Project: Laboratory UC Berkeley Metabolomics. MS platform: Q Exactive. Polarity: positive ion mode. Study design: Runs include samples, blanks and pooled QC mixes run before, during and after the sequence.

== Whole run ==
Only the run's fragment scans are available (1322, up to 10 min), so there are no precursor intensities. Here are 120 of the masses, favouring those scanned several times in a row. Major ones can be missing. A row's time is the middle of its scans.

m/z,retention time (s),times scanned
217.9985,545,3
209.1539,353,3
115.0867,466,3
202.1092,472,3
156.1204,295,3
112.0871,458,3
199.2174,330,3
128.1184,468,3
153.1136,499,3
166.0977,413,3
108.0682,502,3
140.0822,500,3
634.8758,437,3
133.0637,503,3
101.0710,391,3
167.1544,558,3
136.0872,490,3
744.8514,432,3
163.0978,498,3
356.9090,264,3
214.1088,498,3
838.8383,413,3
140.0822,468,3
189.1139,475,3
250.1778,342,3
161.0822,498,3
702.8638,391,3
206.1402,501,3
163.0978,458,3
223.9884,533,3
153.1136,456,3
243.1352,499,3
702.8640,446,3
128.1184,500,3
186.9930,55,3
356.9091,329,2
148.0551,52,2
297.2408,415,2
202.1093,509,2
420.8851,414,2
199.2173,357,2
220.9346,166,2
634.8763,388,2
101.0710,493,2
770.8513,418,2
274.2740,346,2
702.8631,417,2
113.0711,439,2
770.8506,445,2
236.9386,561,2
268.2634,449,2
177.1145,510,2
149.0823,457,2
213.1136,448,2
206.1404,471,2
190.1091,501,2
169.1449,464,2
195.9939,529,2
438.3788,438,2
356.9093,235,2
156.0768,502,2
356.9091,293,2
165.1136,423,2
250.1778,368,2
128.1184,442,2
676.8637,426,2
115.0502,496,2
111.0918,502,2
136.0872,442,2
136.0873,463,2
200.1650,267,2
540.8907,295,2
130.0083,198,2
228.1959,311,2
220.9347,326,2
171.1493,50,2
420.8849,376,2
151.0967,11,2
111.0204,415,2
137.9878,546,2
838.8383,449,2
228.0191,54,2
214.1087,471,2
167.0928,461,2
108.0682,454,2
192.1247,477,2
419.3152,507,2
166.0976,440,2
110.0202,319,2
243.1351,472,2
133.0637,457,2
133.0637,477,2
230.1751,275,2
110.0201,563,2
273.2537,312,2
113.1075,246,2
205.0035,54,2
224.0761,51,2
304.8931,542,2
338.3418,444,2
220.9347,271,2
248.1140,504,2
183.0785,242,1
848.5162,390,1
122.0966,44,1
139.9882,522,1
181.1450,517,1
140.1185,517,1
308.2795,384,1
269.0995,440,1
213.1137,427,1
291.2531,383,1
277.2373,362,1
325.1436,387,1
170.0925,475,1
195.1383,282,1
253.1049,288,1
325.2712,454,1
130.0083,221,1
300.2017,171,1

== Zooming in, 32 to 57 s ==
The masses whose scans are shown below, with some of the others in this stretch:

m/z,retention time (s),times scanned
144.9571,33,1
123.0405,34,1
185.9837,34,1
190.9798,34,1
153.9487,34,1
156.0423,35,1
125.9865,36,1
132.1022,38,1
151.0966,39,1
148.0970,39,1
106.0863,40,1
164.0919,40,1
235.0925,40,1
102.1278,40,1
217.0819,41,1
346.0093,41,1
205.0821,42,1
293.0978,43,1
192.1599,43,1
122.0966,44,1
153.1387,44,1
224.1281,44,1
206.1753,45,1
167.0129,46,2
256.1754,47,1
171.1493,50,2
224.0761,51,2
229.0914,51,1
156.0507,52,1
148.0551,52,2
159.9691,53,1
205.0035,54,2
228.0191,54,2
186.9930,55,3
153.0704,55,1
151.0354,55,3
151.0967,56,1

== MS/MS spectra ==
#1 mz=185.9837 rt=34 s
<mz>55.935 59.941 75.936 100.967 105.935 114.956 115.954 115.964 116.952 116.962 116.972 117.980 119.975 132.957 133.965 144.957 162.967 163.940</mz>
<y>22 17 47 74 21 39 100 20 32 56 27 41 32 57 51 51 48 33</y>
Likely inorganic or metal-containing ion.

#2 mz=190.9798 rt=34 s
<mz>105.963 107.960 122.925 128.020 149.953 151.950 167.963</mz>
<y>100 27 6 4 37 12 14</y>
Likely inorganic or metal-containing ion.

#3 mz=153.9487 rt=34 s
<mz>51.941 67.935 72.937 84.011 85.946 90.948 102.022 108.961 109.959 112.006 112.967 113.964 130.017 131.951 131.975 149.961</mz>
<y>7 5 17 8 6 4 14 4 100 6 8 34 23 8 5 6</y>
Likely inorganic or metal-containing ion.

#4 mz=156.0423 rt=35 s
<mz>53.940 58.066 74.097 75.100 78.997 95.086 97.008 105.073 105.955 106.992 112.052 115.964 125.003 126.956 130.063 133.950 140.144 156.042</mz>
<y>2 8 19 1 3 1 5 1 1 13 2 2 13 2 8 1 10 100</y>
Precursor loses CO2 to 112.052, H3PO4 to 58.066. By mass alone: 58.066 C3H8N+. Formula: undetermined. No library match.

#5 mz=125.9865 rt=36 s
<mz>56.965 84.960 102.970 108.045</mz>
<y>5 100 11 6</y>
Likely calcium adduct ion: CaC3H4NO2+.

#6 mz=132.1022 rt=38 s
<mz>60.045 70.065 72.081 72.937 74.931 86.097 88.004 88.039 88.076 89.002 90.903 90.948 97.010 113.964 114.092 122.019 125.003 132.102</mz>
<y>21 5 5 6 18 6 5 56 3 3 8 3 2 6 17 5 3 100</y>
Ion C6H14NO2+, likely [M+H]+ of C6H13NO2; structure open.
Fragment ions:
  132.102 = precursor
  114.092 = C6H12NO+
  88.076 = C4H10NO+
  88.039 = C3H6NO2+
  86.097 = C5H12N+
  72.081 = C4H10N+
  70.065 = C4H8N+
  60.045 = C2H6NO+

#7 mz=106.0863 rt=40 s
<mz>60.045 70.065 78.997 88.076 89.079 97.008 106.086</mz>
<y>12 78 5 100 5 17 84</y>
Tentatively Diethanolamine, OCCNCCO (C4H11NO2, [M+H]+). This scan alone may not settle the call.
Possible structures for C4H11NO2 [M+H]+ (probability):
  Diethanolamine, OCCNCCO: 64%
  not listed: 36%
Fragment ions:
  106.086 = precursor
  88.076 = C4H10NO+
  70.065 = C4H8N+
  60.045 = C2H6NO+

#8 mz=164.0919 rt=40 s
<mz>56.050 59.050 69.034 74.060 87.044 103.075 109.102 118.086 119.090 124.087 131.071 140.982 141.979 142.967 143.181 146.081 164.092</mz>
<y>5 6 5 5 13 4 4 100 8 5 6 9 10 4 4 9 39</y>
Tentatively Bicine, O=C(O)CN(CCO)CCO (C6H13NO4, [M+H]+).
Possible structures for C6H13NO4 [M+H]+ (probability):
  Bicine, O=C(O)CN(CCO)CCO: 57%
  2-[[(2S)-1,1-dihydroxypropan-2-yl]amino]propanoic acid, CC(NC(C)C(O)O)C(=O)O: 27%
  not listed: 16%
Fragment ions:
  164.092 = precursor
  146.081 = C6H12NO3+
  118.086 = C5H12NO2+
  103.075 = C5H11O2+
  87.044 = C4H7O2+
  74.060 = C3H8NO+
  69.034 = C4H5O+
  59.050 = C3H7O+
  56.050 = C3H6N+

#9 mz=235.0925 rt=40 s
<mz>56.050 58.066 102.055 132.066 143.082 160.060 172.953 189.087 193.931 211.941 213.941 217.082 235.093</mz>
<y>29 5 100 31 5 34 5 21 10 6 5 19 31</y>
Tentatively Ethylenediaminetriacetic acid, O=C(O)CNCCN(CC(=O)O)CC(=O)O (C8H14N2O6, [M+H]+).
Possible structures for C8H14N2O6 [M+H]+ (probability):
  Ethylenediaminetriacetic acid, O=C(O)CNCCN(CC(=O)O)CC(=O)O: 70%
  not listed: 30%
Fragment ions:
  235.093 = precursor
  217.082 = C8H13N2O5+
  189.087 = C7H13N2O4+
  160.060 = C6H10NO4+
  143.082 = C6H11N2O2+
  132.066 = C5H10NO3+
  102.055 = C4H8NO2+
  58.066 = C3H8N+
  56.050 = C3H6N+

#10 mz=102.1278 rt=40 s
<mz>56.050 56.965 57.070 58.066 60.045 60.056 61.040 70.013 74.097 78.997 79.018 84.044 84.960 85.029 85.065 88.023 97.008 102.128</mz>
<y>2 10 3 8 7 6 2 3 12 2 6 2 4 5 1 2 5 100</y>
Tentatively Triethylamine, CCN(CC)CC (C6H15N, [M+H]+).

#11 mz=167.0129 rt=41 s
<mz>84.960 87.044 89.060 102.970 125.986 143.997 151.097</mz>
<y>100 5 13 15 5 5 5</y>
Likely inorganic or metal-containing ion.

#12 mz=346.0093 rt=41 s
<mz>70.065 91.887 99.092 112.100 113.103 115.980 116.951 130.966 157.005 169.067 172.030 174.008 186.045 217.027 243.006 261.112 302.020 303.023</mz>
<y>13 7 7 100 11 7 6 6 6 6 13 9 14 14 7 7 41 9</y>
Precursor loses CO2 to 302.020. By mass alone: 99.092 C5H11N2+, 70.065 C4H8N+. Formula: undetermined. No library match.

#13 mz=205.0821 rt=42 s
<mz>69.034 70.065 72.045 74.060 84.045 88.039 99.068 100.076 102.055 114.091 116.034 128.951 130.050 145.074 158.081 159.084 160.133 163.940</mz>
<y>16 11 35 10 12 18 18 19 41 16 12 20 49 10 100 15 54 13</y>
Ion C7H13N2O5+, likely [M+H]+ of C7H12N2O5; structure open.
Possible structures for C7H12N2O5 [M+H]+ (probability):
  glycyl-glutamate, NCC(=O)NC(CCC(=O)O)C(=O)O: 9%
  NC(CCC(=O)O)C(=O)NCC(=O)O: 6%
  CN(CC(=O)O)CC(=O)NCC(=O)O (in silico): 5%
  not listed: 80%
Fragment ions:
  130.050 = C5H8NO3+
  116.034 = C4H6NO3+
  114.091 = C6H12NO+
  102.055 = C4H8NO2+
  100.076 = C5H10NO+
  88.039 = C3H6NO2+
  84.045 = C4H6NO+
  74.060 = C3H8NO+
  72.045 = C3H6NO+
  70.065 = C4H8N+
  69.034 = C4H5O+

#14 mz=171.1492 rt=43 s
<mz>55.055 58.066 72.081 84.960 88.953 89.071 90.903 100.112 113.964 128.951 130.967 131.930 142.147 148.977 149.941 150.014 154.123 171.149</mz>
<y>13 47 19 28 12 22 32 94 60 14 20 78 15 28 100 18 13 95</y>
Ion C9H19N2O+, likely [M+H]+ of C9H18N2O; structure open. Some main peaks are unassigned, so the spectrum may be mixed.

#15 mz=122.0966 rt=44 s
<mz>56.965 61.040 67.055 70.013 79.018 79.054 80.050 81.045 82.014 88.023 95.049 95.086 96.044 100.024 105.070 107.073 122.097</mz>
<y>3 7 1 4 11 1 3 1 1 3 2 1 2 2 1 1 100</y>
Tentative composition C8H12N+. This scan alone may not settle the call.

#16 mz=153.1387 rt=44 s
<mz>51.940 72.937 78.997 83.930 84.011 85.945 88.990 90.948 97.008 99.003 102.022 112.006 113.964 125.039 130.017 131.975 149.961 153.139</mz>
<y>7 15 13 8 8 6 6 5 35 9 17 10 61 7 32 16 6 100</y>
Tentative composition C9H17N2+. This ion alone may not settle the call. Some main peaks are unassigned, so the spectrum may be mixed.

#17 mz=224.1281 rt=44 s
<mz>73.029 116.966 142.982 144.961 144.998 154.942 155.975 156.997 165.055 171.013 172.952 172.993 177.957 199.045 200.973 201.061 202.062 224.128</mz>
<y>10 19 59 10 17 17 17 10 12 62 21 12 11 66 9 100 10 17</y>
Tentative composition C12H18NO3+. This scan alone may not settle the call. Some main peaks are unassigned, so the spectrum may be mixed.

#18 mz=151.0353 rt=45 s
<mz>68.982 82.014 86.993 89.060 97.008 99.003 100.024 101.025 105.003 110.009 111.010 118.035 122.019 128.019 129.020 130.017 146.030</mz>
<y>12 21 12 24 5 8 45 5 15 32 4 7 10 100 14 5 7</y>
Likely magnesium adduct ion: MgC5H7N2O2+.

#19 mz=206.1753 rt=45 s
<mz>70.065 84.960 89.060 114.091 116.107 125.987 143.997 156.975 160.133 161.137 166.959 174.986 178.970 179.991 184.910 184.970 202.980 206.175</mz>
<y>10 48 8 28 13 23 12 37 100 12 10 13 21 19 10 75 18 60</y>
Tentative composition C10H24NO3+. Some main peaks are unassigned, so the spectrum may be mixed.

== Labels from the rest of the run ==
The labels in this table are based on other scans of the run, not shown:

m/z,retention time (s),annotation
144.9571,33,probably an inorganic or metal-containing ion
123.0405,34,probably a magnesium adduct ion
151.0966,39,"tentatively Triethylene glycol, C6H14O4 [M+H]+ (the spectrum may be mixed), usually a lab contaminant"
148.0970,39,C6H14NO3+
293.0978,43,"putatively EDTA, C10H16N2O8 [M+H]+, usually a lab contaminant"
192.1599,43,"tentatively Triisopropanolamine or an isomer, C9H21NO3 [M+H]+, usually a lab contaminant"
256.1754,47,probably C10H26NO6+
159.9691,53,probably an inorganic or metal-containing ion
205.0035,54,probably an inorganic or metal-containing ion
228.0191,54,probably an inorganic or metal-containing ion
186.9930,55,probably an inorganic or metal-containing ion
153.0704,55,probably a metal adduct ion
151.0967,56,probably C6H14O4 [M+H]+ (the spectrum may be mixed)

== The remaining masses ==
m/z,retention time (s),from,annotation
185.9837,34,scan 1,probably an inorganic or metal-containing ion
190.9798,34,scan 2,probably an inorganic or metal-containing ion
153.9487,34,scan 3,probably an inorganic or metal-containing ion
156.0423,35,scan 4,not assigned
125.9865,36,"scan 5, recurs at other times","probably a calcium adduct ion (perhaps background, or a peak's tail)"
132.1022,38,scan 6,probably C6H13NO2 [M+H]+
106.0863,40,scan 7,"tentatively Diethanolamine, C4H11NO2 [M+H]+, usually a lab contaminant"
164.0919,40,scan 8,"tentatively Bicine, C6H13NO4 [M+H]+, usually a lab contaminant"
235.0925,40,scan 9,"tentatively Ethylenediaminetriacetic acid, C8H14N2O6 [M+H]+"
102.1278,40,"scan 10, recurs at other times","tentatively Triethylamine, C6H15N [M+H]+, usually a lab contaminant (perhaps background, or a peak's tail)"
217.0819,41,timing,probably [M+H-H2O]+ of the molecule that gives 235.0925 (tentatively Ethylenediaminetriacetic acid)
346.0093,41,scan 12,not assigned
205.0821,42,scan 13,probably C7H12N2O5 [M+H]+
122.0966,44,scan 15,tentatively C8H12N+
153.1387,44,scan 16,tentatively C9H17N2+ (the spectrum may be mixed)
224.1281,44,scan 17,tentatively C12H18NO3+ (the spectrum may be mixed)
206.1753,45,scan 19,tentatively C10H24NO3+ (the spectrum may be mixed)
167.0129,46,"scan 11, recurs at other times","probably an inorganic or metal-containing ion (perhaps background, or a peak's tail)"
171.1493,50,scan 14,probably C9H18N2O [M+H]+ (the spectrum may be mixed)
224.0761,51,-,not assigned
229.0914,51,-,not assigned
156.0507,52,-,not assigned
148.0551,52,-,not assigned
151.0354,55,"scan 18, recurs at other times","probably a magnesium adduct ion (perhaps background, or a peak's tail)"

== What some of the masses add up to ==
- At 40 s, 2 masses probably come from one molecule, tentatively Ethylenediaminetriacetic acid (C8H14N2O6): 235.0925 [M+H]+ and 217.0819 [M+H-H2O]+.